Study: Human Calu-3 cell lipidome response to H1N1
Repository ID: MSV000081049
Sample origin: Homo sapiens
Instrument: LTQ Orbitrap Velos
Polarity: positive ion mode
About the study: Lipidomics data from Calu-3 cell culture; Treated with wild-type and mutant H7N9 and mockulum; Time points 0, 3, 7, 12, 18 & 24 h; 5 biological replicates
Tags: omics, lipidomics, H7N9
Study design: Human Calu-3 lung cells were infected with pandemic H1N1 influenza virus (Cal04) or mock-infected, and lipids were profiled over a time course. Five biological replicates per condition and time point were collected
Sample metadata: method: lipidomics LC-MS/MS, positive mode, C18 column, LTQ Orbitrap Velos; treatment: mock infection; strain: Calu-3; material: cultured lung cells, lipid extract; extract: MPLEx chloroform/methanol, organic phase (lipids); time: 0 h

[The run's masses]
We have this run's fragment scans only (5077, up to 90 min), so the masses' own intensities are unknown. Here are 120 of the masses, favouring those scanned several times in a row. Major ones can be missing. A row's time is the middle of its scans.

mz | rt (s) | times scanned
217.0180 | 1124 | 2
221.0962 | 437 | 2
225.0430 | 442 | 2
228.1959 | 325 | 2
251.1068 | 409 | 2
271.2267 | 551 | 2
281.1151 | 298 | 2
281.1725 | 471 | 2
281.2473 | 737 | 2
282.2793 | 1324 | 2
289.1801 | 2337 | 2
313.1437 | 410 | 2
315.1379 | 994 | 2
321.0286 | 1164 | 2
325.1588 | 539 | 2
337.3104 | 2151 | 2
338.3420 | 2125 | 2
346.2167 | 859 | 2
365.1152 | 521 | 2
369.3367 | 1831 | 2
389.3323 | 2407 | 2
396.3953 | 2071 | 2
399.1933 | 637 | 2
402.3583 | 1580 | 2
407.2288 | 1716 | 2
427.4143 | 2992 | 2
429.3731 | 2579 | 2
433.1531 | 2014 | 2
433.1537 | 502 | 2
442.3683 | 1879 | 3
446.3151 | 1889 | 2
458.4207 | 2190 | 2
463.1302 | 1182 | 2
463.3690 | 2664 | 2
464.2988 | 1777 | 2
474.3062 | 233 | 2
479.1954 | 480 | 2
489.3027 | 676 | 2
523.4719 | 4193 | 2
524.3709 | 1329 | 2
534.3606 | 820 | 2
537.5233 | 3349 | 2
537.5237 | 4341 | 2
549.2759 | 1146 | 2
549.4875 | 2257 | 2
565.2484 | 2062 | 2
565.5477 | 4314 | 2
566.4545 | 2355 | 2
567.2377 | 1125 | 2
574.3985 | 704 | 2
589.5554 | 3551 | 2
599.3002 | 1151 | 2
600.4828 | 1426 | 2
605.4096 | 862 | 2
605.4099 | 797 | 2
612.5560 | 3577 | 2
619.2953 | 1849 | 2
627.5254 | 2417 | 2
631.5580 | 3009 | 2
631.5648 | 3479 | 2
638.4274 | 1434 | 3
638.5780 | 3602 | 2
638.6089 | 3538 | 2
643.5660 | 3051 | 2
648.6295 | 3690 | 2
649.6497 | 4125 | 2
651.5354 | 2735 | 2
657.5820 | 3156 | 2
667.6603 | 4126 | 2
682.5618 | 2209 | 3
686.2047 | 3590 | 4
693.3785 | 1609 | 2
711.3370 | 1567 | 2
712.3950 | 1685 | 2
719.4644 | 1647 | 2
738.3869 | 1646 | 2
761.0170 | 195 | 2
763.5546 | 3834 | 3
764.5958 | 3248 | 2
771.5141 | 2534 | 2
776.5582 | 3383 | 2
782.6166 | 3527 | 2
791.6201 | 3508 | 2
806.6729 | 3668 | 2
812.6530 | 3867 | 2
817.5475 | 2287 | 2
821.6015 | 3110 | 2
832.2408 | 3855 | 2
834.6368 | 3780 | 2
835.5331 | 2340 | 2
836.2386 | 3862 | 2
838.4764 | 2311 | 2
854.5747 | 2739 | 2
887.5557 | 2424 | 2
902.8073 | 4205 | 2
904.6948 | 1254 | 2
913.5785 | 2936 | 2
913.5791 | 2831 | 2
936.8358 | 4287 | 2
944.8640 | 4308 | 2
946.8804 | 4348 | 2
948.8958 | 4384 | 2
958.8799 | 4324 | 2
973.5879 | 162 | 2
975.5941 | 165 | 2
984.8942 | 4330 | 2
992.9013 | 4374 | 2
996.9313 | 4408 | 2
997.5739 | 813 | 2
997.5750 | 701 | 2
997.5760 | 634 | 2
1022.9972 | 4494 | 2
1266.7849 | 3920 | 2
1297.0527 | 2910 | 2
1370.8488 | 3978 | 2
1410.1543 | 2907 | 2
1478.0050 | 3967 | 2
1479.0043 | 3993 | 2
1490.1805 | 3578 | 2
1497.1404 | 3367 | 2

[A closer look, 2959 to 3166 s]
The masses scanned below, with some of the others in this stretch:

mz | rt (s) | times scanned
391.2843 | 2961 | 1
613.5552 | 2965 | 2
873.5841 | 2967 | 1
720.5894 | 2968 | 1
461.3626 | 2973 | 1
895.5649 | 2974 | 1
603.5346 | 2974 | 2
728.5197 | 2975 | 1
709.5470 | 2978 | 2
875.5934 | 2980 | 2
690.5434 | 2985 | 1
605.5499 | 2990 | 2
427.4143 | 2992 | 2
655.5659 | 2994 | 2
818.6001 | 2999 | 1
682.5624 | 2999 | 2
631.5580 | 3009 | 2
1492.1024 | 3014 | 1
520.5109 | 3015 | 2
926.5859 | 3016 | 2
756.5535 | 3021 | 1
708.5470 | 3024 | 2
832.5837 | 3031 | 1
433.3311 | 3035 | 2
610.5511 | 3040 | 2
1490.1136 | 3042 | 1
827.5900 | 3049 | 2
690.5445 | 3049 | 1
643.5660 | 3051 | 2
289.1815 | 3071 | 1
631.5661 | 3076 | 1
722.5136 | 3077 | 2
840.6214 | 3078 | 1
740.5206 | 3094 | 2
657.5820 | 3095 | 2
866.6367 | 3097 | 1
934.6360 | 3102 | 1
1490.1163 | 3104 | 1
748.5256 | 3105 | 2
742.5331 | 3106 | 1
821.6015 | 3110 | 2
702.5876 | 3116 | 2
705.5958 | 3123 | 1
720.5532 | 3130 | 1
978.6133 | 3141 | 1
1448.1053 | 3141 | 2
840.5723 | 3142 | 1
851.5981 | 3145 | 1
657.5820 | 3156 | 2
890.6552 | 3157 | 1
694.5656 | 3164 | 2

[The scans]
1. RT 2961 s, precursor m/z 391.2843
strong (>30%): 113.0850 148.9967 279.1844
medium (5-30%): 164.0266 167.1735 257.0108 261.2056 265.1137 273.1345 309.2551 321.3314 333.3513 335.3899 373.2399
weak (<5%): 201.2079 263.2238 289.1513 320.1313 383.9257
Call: Best ion formula, uncertain: C24H39O4+. This scan alone may not settle the call. Some main peaks are unassigned, so the spectrum may be mixed.

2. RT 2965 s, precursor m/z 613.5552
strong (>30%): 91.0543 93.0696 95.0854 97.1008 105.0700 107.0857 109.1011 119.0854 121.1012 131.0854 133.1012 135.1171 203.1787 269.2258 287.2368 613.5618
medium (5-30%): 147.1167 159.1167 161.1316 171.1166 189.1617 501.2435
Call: Best ion formula, uncertain: C41H73O3+. Estimated probability 0.68.
Assigned peaks: m/z 91.0543 C7H7+; m/z 93.0696 C7H9+; m/z 95.0854 C7H11+; m/z 97.1008 C7H13+; m/z 105.0700 C8H9+; m/z 107.0857 C8H11+; m/z 109.1011 C8H13+; m/z 119.0854 C9H11+; m/z 121.1012 C9H13+; m/z 131.0854 C10H11+; m/z 133.1012 C10H13+; m/z 135.1171 C10H15+; m/z 147.1167 C11H15+; m/z 159.1167 C12H15+; m/z 161.1316 C12H17+; m/z 171.1166 C13H15+; m/z 203.1787 C15H23+; m/z 269.2258 C20H29+; m/z 287.2368 C20H31O+; m/z 613.5618 precursor
Structure candidates for C41H72O3 [M+H]+, most likely first: CCCCCC=CCC=CCC=CCC=CCCCC(=O)OC(=O)CCCCCCCCCCCCCCCCCCCC (in silico) (0.09); CCCCCC=CCC=CCC=CCC=CCCCC(=O)OCC(=O)CCCCCCCCCCCCCCCCCCC (in silico) (0.03); CCCCCC=CCC=CCC=CCC=CCCCC(=O)OCCCCCCCCCCCCCCCCCCCCC=O (in silico) (0.03); none of these (0.85)

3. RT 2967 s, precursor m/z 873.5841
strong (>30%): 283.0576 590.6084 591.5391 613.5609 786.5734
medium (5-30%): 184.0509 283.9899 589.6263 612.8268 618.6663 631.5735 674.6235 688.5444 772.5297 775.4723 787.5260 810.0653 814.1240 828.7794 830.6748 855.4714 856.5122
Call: Best ion formula, uncertain: C47H86O12P+.

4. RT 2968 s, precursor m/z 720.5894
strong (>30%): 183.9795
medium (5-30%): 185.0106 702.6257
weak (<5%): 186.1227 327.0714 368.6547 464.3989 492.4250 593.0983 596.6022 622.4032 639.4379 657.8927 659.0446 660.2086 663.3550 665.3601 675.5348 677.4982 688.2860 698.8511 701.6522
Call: Best ion formula, uncertain: C40H83NO7P+.

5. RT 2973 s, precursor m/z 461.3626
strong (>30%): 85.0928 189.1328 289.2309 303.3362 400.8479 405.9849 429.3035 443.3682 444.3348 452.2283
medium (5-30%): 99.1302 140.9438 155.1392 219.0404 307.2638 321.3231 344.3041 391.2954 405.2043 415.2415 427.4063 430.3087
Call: Best ion formula, uncertain: C29H49O4+. This scan alone may not settle the call. Some main peaks are unassigned, so the spectrum may be mixed.

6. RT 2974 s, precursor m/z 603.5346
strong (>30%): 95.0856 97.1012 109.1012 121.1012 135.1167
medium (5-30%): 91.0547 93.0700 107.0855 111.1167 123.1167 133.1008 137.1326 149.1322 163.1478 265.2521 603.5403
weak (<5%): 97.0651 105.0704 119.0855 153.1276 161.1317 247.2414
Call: Ion C39H71O4+, likely [M+H-H2O]+ of C39H72O5; structure open. Estimated probability 0.90.
Assigned peaks: m/z 91.0547 C7H7+; m/z 93.0700 C7H9+; m/z 95.0856 C7H11+; m/z 97.0651 C6H9O+; m/z 97.1012 C7H13+; m/z 107.0855 C8H11+; m/z 109.1012 C8H13+; m/z 111.1167 C8H15+; m/z 119.0855 C9H11+; m/z 121.1012 C9H13+; m/z 123.1167 C9H15+; m/z 133.1008 C10H13+; m/z 135.1167 C10H15+; m/z 137.1326 C10H17+; m/z 149.1322 C11H17+; m/z 153.1276 C10H17O+; m/z 161.1317 C12H17+; m/z 163.1478 C12H19+; m/z 247.2414 C18H31+; m/z 265.2521 C18H33O+; m/z 603.5403 precursor

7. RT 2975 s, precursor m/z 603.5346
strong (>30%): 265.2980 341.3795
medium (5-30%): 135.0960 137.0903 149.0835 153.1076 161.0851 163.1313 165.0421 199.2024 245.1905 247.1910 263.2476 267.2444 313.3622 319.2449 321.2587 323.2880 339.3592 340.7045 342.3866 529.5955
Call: Best ion formula, uncertain: C39H71O4+.

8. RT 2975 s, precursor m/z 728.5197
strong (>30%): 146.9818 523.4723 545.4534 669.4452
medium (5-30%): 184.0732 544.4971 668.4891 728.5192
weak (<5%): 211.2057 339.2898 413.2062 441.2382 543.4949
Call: Ion C38H76NNaO8P+, likely [M+Na]+ of C38H76NO8P; structure open. Estimated probability 0.90. Likely class: Glycerophospholipids.
Assigned peaks: m/z 146.9818 C2H5NaO4P+; m/z 523.4723 C33H63O4+; m/z 545.4534 C33H62NaO4+ (loss of C5H14NO4P); m/z 669.4452 C35H67NaO8P+ (loss of C3H9N); m/z 728.5192 precursor

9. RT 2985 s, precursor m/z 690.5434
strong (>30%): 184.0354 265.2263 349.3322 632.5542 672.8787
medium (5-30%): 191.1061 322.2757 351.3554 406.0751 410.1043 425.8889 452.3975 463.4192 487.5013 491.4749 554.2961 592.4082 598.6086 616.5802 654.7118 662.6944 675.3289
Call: Best ion formula, uncertain: C38H77NO7P+. This scan alone may not settle the call.

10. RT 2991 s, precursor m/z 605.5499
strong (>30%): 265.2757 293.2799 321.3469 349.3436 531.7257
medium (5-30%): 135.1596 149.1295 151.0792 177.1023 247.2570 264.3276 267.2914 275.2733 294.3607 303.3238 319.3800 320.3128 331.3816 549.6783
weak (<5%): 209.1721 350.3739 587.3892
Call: Best ion formula, uncertain: C39H73O4+.

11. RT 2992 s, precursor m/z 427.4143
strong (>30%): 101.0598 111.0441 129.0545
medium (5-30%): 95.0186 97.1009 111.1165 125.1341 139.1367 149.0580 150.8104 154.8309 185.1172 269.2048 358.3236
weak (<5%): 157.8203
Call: Best ion formula, uncertain: C27H55O3+.

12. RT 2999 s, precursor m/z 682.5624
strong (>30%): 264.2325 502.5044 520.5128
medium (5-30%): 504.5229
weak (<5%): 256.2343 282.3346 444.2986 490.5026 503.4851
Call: Likely inorganic or metal-containing ion. Estimated probability 0.80.

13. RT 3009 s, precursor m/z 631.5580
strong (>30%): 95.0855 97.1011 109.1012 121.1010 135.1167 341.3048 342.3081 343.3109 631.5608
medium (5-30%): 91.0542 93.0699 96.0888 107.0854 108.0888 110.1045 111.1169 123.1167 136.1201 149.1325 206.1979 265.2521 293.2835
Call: Fragments with one fitting formula: 149.1325 C11H17+, 135.1167 C10H15+, 123.1167 C9H15+, 121.1010 C9H13+, 111.1169 C8H15+, 109.1012 C8H13+, 107.0854 C8H11+, 97.1011 C7H13+, 95.0855 C7H11+, 93.0699 C7H9+, 91.0542 C7H7+.

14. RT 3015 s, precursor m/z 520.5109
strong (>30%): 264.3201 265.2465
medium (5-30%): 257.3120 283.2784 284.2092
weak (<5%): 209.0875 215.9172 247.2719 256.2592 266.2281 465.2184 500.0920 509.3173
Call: Composition C34H66NO2+; not identified further. This scan alone may not settle the call. Some main peaks are unassigned, so the spectrum may be mixed.

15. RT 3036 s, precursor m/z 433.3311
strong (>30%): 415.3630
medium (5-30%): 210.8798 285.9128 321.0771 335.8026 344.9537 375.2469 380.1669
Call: Best ion formula, uncertain: C27H45O4+. Some main peaks are unassigned, so the spectrum may be mixed.

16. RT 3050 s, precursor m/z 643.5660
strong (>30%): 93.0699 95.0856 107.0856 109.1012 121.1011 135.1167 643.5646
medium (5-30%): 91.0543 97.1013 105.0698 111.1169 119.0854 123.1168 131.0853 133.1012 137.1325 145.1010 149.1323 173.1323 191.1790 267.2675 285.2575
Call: Best ion formula, uncertain: C42H75O4+.
Assigned peaks: m/z 91.0543 C7H7+; m/z 93.0699 C7H9+; m/z 95.0856 C7H11+; m/z 97.1013 C7H13+; m/z 105.0698 C8H9+; m/z 107.0856 C8H11+; m/z 109.1012 C8H13+; m/z 111.1169 C8H15+; m/z 119.0854 C9H11+; m/z 121.1011 C9H13+; m/z 123.1168 C9H15+; m/z 131.0853 C10H11+; m/z 133.1012 C10H13+; m/z 135.1167 C10H15+; m/z 137.1325 C10H17+; m/z 145.1010 C11H13+; m/z 149.1323 C11H17+; m/z 173.1323 C13H17+; m/z 191.1790 C14H23+; m/z 267.2675 C18H35O+; m/z 285.2575 C21H33+; m/z 643.5646 precursor

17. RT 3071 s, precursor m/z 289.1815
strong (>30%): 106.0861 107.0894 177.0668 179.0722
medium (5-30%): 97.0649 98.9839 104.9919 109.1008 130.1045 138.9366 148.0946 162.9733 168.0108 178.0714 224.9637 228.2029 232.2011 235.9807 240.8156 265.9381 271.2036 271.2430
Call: Fragments with one fitting formula: 109.1008 C8H13+, 97.0649 C6H9O+.

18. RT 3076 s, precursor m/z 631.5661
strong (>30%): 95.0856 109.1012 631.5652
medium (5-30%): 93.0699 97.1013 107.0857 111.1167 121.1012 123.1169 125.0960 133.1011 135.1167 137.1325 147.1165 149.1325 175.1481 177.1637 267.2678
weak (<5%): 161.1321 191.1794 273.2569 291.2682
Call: Best ion formula, uncertain: C41H75O4+.
Assigned peaks: m/z 93.0699 C7H9+; m/z 95.0856 C7H11+; m/z 97.1013 C7H13+; m/z 107.0857 C8H11+; m/z 109.1012 C8H13+; m/z 111.1167 C8H15+; m/z 121.1012 C9H13+; m/z 123.1169 C9H15+; m/z 125.0960 C8H13O+; m/z 133.1011 C10H13+; m/z 135.1167 C10H15+; m/z 137.1325 C10H17+; m/z 147.1165 C11H15+; m/z 149.1325 C11H17+; m/z 161.1321 C12H17+; m/z 175.1481 C13H19+; m/z 177.1637 C13H21+; m/z 191.1794 C14H23+; m/z 267.2678 C18H35O+; m/z 273.2569 C20H33+; m/z 291.2682 C20H35O+; m/z 631.5652 precursor

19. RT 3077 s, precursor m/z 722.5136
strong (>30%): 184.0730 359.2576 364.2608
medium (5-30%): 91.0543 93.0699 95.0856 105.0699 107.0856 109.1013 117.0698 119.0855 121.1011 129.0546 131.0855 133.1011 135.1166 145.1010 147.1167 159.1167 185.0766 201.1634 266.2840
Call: Composition C41H73NO7P+; not identified further. Estimated probability 1.00.
Assigned peaks: m/z 91.0543 C7H7+; m/z 93.0699 C7H9+; m/z 95.0856 C7H11+; m/z 105.0699 C8H9+; m/z 107.0856 C8H11+; m/z 109.1013 C8H13+; m/z 117.0698 C9H9+; m/z 119.0855 C9H11+; m/z 121.1011 C9H13+; m/z 129.0546 C6H9O3+; m/z 131.0855 C10H11+; m/z 133.1011 C10H13+; m/z 135.1166 C10H15+; m/z 145.1010 C11H13+; m/z 147.1167 C11H15+; m/z 159.1167 C12H15+; m/z 184.0730 C5H15NO4P+; m/z 201.1634 C15H21+; m/z 266.2840 C18H36N+; m/z 359.2576 C23H35O3+; m/z 364.2608 C18H39NO4P+

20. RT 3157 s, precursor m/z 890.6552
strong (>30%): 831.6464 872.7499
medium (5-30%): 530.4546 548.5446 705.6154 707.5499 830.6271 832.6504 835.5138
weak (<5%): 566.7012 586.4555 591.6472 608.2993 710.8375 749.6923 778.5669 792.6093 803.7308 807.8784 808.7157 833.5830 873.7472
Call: Best ion formula, uncertain: C48H92NO13+. Some main peaks are unassigned, so the spectrum may be mixed.

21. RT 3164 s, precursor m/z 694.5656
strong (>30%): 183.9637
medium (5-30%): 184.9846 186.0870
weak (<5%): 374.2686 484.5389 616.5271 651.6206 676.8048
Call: Likely inorganic or metal-containing ion. Estimated probability 0.65.

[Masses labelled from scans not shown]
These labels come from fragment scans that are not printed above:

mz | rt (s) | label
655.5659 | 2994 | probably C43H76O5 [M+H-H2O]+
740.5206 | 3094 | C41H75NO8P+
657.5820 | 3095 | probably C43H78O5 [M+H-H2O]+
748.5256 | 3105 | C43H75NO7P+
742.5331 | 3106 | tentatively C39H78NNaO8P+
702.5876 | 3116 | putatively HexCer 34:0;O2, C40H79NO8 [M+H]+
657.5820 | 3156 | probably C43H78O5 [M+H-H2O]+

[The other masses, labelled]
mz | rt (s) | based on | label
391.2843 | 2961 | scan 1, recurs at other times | tentatively C24H39O4+ (the spectrum may be mixed) (perhaps background, or a peak's tail)
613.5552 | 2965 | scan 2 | tentatively C41H73O3+
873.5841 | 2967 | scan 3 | tentatively C47H86O12P+
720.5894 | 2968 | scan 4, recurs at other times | tentatively C40H83NO7P+ (perhaps background, or a peak's tail)
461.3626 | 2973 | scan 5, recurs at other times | tentatively C29H49O4+ (the spectrum may be mixed) (perhaps background, or a peak's tail)
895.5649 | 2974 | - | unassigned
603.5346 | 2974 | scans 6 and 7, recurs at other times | probably C39H72O5 [M+H-H2O]+ (perhaps background, or a peak's tail)
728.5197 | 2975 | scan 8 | probably C38H76NO8P [M+Na]+
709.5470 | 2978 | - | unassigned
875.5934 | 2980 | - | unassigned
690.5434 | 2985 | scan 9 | tentatively C38H77NO7P+
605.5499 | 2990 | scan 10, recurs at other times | tentatively C39H73O4+ (perhaps background, or a peak's tail)
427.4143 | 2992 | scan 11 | tentatively C27H55O3+
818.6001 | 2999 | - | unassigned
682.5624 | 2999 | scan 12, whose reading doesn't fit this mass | unassigned
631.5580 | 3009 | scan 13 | unassigned
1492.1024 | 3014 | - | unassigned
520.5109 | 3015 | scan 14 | probably C34H66NO2+ (the spectrum may be mixed)
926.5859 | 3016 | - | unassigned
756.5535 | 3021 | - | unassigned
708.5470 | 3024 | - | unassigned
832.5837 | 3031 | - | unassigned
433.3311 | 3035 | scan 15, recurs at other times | tentatively C27H45O4+ (the spectrum may be mixed) (perhaps background, or a peak's tail)
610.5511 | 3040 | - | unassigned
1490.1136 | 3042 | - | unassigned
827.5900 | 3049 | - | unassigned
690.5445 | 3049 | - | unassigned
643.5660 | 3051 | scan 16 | tentatively C42H75O4+
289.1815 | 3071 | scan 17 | unassigned
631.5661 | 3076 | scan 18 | tentatively C41H75O4+
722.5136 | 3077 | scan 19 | C41H73NO7P+
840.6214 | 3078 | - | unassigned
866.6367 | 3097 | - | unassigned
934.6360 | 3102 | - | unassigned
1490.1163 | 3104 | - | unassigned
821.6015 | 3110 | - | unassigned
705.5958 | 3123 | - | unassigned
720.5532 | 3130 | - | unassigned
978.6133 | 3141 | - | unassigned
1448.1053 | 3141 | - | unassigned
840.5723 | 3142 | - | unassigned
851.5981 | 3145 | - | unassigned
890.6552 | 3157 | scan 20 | tentatively C48H92NO13+ (the spectrum may be mixed)
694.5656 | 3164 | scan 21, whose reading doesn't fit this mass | unassigned